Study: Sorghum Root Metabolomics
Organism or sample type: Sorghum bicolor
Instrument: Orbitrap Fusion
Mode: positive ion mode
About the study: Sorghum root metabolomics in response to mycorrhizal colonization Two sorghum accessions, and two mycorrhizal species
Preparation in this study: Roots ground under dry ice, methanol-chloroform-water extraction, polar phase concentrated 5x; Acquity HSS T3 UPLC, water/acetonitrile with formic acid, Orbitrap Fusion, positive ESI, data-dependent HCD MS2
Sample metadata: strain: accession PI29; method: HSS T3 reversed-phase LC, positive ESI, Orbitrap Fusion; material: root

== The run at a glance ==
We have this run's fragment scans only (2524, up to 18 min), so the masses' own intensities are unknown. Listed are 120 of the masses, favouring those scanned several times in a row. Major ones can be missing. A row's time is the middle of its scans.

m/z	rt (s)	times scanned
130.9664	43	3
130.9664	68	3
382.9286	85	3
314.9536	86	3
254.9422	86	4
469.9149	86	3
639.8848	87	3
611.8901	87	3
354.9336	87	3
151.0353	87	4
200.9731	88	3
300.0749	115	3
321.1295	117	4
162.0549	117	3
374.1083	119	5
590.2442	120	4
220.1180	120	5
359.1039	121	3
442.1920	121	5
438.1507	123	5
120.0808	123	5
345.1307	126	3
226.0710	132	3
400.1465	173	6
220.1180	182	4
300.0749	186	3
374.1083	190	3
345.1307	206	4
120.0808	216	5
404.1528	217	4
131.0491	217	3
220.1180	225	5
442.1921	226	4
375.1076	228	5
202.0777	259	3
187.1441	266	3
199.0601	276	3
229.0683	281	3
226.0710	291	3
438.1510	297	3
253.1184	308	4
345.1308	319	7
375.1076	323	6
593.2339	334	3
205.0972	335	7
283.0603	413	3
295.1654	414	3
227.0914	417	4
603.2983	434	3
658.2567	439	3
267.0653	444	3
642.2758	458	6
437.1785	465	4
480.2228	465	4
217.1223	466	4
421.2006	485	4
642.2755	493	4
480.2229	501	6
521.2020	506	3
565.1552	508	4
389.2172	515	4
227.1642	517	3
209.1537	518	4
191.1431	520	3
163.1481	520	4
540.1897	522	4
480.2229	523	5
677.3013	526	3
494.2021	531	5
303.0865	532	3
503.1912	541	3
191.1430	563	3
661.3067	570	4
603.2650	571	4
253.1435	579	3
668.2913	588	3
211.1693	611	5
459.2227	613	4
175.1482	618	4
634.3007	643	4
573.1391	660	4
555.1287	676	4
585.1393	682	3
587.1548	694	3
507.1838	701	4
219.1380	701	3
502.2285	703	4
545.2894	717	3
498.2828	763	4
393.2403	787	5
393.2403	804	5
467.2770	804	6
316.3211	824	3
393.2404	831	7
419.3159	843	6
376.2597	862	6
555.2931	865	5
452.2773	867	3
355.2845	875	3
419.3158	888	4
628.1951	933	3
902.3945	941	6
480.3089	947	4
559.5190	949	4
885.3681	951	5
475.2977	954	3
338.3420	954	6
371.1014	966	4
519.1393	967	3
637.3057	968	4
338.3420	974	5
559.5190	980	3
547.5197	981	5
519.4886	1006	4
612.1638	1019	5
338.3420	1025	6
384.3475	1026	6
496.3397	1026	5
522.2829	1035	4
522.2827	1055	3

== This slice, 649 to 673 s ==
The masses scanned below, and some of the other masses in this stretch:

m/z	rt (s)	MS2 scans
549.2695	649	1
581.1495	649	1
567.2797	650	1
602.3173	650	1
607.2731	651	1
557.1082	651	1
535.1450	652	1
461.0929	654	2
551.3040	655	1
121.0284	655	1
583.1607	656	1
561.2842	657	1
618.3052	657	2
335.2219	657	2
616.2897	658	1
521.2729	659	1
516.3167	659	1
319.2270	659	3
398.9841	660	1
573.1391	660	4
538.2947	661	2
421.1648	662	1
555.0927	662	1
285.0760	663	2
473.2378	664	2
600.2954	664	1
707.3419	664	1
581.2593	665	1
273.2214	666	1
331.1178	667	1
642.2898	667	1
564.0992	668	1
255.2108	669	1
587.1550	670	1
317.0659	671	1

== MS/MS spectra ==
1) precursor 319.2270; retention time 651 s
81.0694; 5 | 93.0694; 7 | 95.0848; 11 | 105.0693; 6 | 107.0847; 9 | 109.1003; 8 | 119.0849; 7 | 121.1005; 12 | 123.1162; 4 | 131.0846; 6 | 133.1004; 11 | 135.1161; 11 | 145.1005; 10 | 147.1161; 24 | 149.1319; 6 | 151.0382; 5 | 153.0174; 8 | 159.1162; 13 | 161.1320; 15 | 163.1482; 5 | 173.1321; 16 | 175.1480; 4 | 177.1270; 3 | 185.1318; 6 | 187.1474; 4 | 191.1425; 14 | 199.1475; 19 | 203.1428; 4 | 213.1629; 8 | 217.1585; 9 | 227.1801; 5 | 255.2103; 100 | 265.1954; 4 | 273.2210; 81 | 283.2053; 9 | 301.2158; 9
The ion is C20H31O3+.
Peak assignments: 81.0694 C6H9+; 93.0694 C7H9+; 95.0848 C7H11+; 105.0693 C8H9+; 107.0847 C8H11+; 109.1003 C8H13+; 119.0849 C9H11+; 121.1005 C9H13+; 123.1162 C9H15+; 131.0846 C10H11+; 133.1004 C10H13+; 135.1161 C10H15+; 145.1005 C11H13+; 147.1161 C11H15+; 149.1319 C11H17+; 151.0382 C8H7O3+; 159.1162 C12H15+; 161.1320 C12H17+; 163.1482 C12H19+; 173.1321 C13H17+; 175.1480 C13H19+; 185.1318 C14H17+; 191.1425 C13H19O+; 199.1475 C15H19+; 213.1629 C16H21+; 217.1585 C15H21O+; 255.2103 C19H27+ (loss of CH2O2 + H2O); 273.2210 C19H29O+ (loss of CH2O2); 283.2053 C20H27O+ (loss of 2 H2O); 301.2158 C20H29O2+ (loss of H2O)

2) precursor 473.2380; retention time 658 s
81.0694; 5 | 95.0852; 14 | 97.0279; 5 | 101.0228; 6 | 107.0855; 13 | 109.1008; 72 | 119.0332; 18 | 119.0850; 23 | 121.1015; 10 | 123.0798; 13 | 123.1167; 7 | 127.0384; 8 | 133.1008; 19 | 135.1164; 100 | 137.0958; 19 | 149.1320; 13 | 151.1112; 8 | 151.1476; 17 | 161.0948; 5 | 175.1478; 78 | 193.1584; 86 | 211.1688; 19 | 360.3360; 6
The ion is C23H37O10+. Likely class: Fatty Acyls.
Peak assignments: 81.0694 C6H9+; 95.0852 C7H11+; 97.0279 C5H5O2+; 101.0228 C4H5O3+; 107.0855 C8H11+; 109.1008 C8H13+; 119.0332 C4H7O4+; 119.0850 C9H11+; 121.1015 C9H13+; 123.0798 C8H11O+; 123.1167 C9H15+; 127.0384 C6H7O3+; 133.1008 C10H13+; 135.1164 C10H15+; 137.0958 C9H13O+; 149.1320 C11H17+; 151.1112 C10H15O+; 151.1476 C11H19+; 161.0948 C11H13O+; 175.1478 C13H19+; 193.1584 C13H21O+; 211.1688 C13H23O2+

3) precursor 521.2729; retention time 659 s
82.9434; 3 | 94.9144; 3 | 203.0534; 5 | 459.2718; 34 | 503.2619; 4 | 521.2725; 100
Best ion formula, uncertain: C26H42NaO9+. This scan alone may not settle the call.

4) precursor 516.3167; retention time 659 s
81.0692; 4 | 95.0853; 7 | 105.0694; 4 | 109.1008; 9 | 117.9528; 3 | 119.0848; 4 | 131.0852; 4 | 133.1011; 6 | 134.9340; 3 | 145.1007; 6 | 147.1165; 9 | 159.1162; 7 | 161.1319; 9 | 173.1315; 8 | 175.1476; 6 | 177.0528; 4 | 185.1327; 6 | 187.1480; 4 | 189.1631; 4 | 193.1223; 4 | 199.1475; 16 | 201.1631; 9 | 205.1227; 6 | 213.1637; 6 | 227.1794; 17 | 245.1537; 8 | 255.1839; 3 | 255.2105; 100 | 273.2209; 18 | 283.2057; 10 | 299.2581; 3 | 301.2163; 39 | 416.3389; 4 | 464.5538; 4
C26H46NO9+; most likely C26H42O9 as [M+NH4]+. No structure assigned.
Peak assignments: 81.0692 C6H9+; 95.0853 C7H11+; 105.0694 C8H9+; 109.1008 C8H13+; 119.0848 C9H11+; 133.1011 C10H13+; 145.1007 C11H13+; 147.1165 C11H15+; 159.1162 C12H15+; 161.1319 C12H17+; 173.1315 C13H17+; 175.1476 C13H19+; 185.1327 C14H17+; 187.1480 C14H19+; 199.1475 C15H19+; 201.1631 C15H21+; 213.1637 C16H21+; 227.1794 C17H23+; 245.1537 C16H21O2+; 255.2105 C19H27+; 273.2209 C19H29O+

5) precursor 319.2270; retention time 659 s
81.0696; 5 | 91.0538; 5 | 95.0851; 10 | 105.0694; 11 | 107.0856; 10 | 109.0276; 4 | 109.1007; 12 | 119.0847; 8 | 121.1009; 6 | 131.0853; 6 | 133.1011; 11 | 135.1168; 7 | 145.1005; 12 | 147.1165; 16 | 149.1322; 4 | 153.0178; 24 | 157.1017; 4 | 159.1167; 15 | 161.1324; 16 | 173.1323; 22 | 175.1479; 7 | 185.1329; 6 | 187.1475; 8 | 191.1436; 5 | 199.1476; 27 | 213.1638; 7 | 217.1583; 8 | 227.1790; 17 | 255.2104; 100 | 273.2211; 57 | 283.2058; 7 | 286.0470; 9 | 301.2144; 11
The ion is C20H31O3+.
Peak assignments: 81.0696 C6H9+; 91.0538 C7H7+; 95.0851 C7H11+; 105.0694 C8H9+; 107.0856 C8H11+; 109.0276 C6H5O2+; 109.1007 C8H13+; 119.0847 C9H11+; 121.1009 C9H13+; 131.0853 C10H11+; 133.1011 C10H13+; 135.1168 C10H15+; 145.1005 C11H13+; 147.1165 C11H15+; 149.1322 C11H17+; 159.1167 C12H15+; 161.1324 C12H17+; 173.1323 C13H17+; 175.1479 C13H19+; 187.1475 C14H19+; 199.1476 C15H19+; 213.1638 C16H21+; 217.1583 C15H21O+; 227.1790 C17H23+ (loss of C3H8O3); 255.2104 C19H27+ (loss of CH2O2 + H2O); 273.2211 C19H29O+ (loss of CH2O2); 301.2144 C20H29O2+ (loss of H2O)

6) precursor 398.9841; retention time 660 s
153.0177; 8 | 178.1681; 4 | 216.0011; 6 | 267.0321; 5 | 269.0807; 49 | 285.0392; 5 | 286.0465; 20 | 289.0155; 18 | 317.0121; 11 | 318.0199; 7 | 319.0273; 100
C15H11O9S2+; most likely C15H10O9S2 as [M+H]+. No structure assigned.

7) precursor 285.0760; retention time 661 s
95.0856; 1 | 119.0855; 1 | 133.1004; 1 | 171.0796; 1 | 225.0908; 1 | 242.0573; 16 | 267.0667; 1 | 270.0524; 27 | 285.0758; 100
The ion is C16H13O5+.

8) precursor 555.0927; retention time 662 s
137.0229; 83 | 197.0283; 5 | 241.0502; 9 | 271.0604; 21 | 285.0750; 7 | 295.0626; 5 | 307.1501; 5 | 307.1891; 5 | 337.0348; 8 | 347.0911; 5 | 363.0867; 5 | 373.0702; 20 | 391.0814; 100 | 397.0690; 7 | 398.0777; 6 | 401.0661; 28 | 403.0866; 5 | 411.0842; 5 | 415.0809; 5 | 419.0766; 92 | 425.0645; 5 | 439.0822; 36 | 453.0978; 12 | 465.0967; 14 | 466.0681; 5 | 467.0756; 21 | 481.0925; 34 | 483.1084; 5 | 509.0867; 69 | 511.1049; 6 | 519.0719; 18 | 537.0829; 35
C30H19O11+; most likely C30H18O11 as [M+H]+. No structure assigned.

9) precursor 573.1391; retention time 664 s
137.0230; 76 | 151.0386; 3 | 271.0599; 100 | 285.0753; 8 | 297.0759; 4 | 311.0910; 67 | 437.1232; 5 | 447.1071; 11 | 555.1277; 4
Best ion formula, uncertain: C31H25O11+.
Peak assignments: 137.0230 C7H5O3+; 271.0599 C15H11O5+; 285.0753 C16H13O5+; 311.0910 C18H15O5+; 447.1071 C25H19O8+

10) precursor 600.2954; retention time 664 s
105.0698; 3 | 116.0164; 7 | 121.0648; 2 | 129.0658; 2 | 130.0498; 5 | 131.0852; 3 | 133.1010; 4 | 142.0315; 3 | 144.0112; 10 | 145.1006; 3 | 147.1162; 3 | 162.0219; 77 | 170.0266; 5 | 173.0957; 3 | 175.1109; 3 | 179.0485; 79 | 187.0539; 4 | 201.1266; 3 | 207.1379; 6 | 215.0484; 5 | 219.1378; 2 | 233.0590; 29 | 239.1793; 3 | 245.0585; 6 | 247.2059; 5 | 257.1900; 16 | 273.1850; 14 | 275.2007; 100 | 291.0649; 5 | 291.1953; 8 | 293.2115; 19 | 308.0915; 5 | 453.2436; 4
C28H46N3O9S+; most likely C28H45N3O9S as [M+H]+. No structure assigned.
Peak assignments: 116.0164 C4H6NOS+; 130.0498 C5H8NO3+; 133.1010 C10H13+; 144.0112 C5H6NO2S+; 162.0219 C5H8NO3S+; 170.0266 C7H8NO2S+; 207.1379 C13H19O2+; 257.1900 C18H25O+; 291.0649 C18H11O4+; 291.1953 C18H27O3+

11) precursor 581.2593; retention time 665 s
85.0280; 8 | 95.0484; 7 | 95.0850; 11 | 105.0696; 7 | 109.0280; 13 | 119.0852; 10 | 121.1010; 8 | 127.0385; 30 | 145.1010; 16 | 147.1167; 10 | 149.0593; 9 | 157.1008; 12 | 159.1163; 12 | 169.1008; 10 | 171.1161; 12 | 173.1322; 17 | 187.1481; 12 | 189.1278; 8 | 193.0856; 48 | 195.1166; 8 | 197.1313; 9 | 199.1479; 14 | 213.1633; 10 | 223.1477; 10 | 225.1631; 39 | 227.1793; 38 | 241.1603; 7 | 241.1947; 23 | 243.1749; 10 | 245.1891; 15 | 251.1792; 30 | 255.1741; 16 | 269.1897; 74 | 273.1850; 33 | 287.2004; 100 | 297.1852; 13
Best ion formula, uncertain: C29H41O12+.
Peak assignments: 85.0280 C4H5O2+; 95.0484 C6H7O+; 95.0850 C7H11+; 105.0696 C8H9+; 109.0280 C6H5O2+; 119.0852 C9H11+; 121.1010 C9H13+; 127.0385 C6H7O3+; 145.1010 C11H13+; 147.1167 C11H15+; 149.0593 C9H9O2+; 157.1008 C12H13+; 159.1163 C12H15+; 169.1008 C13H13+; 171.1161 C13H15+; 173.1322 C13H17+; 187.1481 C14H19+; 193.0856 C11H13O3+; 195.1166 C15H15+; 197.1313 C15H17+; 199.1479 C15H19+; 213.1633 C16H21+; 223.1477 C17H19+; 225.1631 C17H21+; 227.1793 C17H23+; 241.1947 C18H25+; 245.1891 C17H25O+; 251.1792 C19H23+; 255.1741 C18H23O+; 269.1897 C19H25O+; 287.2004 C19H27O2+

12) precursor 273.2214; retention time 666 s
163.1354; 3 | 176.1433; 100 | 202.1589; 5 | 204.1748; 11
The ion is C19H29O+. This ion alone may not settle the call. Some main peaks are unassigned, so the spectrum may be mixed.

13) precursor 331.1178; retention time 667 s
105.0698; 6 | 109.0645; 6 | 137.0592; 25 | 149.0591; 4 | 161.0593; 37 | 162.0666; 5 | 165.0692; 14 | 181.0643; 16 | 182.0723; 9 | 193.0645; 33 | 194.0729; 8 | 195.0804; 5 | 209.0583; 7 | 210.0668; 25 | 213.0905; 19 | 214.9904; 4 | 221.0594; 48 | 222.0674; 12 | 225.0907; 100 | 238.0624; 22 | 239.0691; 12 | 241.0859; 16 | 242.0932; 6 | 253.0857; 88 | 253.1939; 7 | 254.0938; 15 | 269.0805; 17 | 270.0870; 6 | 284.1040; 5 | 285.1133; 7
C18H19O6+; most likely C18H18O6 as [M+H]+. No structure assigned.
Peak assignments: 105.0698 C8H9+; 109.0645 C7H9O+; 137.0592 C8H9O2+; 149.0591 C9H9O2+; 161.0593 C10H9O2+; 165.0692 C13H9+; 181.0643 C13H9O+; 193.0645 C14H9O+; 195.0804 C14H11O+; 209.0583 C14H9O2+; 210.0668 C14H10O2+•; 213.0905 C14H13O2+; 221.0594 C15H9O2+; 222.0674 C15H10O2+•; 225.0907 C15H13O2+; 238.0624 C15H10O3+•; 239.0691 C15H11O3+ (loss of C3H8O3); 241.0859 C15H13O3+ (loss of C3H6O3); 253.0857 C16H13O3+ (loss of C2H6O3); 254.0938 C16H14O3+•; 269.0805 C16H13O4+ (loss of C2H6O2)
Ranked candidates for C18H18O6 [M+H]+: Ficusal, COc1cc(C2Oc3c(OC)cc(C=O)cc3C2CO)ccc1O, p=34%; COc1cc(O)cc(C2Oc3c(OC)cc(C=O)cc3C2CO)c1, p=5%; 3,4-bis(4-hydroxy-3-methoxyphenyl)oxolan-2-one, COc1cc(C2COC(=O)C2c2ccc(O)c(OC)c2)ccc1O, p=5%; other, p=56%

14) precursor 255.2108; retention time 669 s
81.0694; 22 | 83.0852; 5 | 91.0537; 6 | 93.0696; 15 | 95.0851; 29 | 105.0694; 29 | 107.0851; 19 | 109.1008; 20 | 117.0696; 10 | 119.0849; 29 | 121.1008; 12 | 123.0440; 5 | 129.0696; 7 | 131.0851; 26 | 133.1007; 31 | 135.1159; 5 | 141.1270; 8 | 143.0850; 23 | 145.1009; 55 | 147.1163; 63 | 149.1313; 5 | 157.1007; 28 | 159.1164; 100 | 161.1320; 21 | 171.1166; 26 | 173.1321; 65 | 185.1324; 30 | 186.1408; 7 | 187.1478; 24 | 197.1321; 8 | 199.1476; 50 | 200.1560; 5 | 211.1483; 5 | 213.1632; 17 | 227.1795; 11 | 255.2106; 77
The ion is C19H27+.
Peak assignments: 81.0694 C6H9+; 83.0852 C6H11+; 91.0537 C7H7+; 93.0696 C7H9+; 95.0851 C7H11+; 105.0694 C8H9+; 107.0851 C8H11+; 109.1008 C8H13+; 117.0696 C9H9+; 119.0849 C9H11+; 121.1008 C9H13+; 129.0696 C10H9+; 131.0851 C10H11+; 133.1007 C10H13+; 135.1159 C10H15+; 143.0850 C11H11+; 145.1009 C11H13+; 147.1163 C11H15+; 149.1313 C11H17+; 157.1007 C12H13+ (loss of C7H14); 159.1164 C12H15+ (loss of C7H12); 161.1320 C12H17+ (loss of C7H10); 171.1166 C13H15+ (loss of C6H12); 173.1321 C13H17+ (loss of C6H10); 185.1324 C14H17+ (loss of C5H10); 187.1478 C14H19+ (loss of C5H8); 197.1321 C15H17+ (loss of C4H10); 199.1476 C15H19+ (loss of C4H8); 211.1483 C16H19+ (loss of C3H8); 213.1632 C16H21+ (loss of C3H6); 227.1795 C17H23+ (loss of C2H4); 255.2106 C19H27+ precursor

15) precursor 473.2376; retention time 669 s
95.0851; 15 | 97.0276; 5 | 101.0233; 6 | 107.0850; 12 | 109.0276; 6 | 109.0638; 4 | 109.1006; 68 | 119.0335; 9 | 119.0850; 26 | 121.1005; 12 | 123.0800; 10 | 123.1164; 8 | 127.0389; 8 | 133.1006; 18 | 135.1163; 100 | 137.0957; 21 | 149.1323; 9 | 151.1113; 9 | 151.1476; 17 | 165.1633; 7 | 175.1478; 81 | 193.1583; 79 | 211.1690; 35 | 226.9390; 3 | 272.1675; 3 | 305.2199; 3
The ion is C23H37O10+.
Peak assignments: 95.0851 C7H11+; 97.0276 C5H5O2+; 101.0233 C4H5O3+; 107.0850 C8H11+; 109.0276 C6H5O2+; 109.1006 C8H13+; 119.0335 C4H7O4+; 119.0850 C9H11+; 121.1005 C9H13+; 123.0800 C8H11O+; 123.1164 C9H15+; 127.0389 C6H7O3+; 133.1006 C10H13+; 135.1163 C10H15+; 137.0957 C9H13O+; 149.1323 C11H17+; 151.1113 C10H15O+; 151.1476 C11H19+; 165.1633 C12H21+; 175.1478 C13H19+; 193.1583 C13H21O+; 211.1690 C13H23O2+

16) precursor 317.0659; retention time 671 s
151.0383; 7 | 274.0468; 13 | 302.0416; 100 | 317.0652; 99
The ion is C16H13O7+.
Peak assignments: 151.0383 C8H7O3+; 274.0468 C14H10O6+•; 302.0416 C15H10O7+•; 317.0652 C16H13O7+ precursor

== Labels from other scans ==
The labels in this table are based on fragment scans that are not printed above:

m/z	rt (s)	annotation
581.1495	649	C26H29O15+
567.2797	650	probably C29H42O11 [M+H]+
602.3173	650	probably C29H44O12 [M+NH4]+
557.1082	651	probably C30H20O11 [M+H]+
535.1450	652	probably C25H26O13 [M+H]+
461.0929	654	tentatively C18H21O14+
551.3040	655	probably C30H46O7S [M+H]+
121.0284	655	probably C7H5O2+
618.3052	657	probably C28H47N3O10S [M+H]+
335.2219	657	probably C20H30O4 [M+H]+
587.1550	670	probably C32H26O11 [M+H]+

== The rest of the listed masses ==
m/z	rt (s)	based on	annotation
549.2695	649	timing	probably [M+H-H2O]+ of the molecule that gives 567.2797 (C29H42O11)
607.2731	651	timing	probably [M+Na]+ of the molecule that gives 602.3173 (C29H44O12)
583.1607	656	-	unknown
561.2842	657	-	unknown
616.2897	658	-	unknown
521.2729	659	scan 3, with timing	probably [M+Na]+ of the molecule that gives 516.3167 (C26H42O9)
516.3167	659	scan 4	probably C26H42O9 [M+NH4]+
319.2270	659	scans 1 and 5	C20H31O3+
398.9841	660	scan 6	probably C15H10O9S2 [M+H]+
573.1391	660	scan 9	tentatively C31H25O11+
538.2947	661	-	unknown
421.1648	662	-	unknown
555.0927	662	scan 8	probably C30H18O11 [M+H]+
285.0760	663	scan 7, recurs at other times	probably C16H13O5+ (perhaps background, or a peak's tail)
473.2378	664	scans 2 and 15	C23H37O10+
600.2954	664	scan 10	probably C28H45N3O9S [M+H]+
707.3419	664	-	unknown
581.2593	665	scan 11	tentatively C29H41O12+
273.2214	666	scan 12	probably C19H29O+ (the spectrum may be mixed)
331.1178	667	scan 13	probably C18H18O6 [M+H]+
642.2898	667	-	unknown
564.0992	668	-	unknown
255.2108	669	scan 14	C19H27+
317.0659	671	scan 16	C16H13O7+

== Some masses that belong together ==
- At 650 s, 2 masses probably come from one molecule, C29H42O11: 567.2797 [M+H]+ and 549.2695 [M+H-H2O]+.
- At 650 s, 2 masses probably come from one molecule, C29H44O12: 602.3173 [M+NH4]+ and 607.2731 [M+Na]+.
- At 659 s, 2 masses probably come from one molecule, C26H42O9: 516.3167 [M+NH4]+ and 521.2729 [M+Na]+.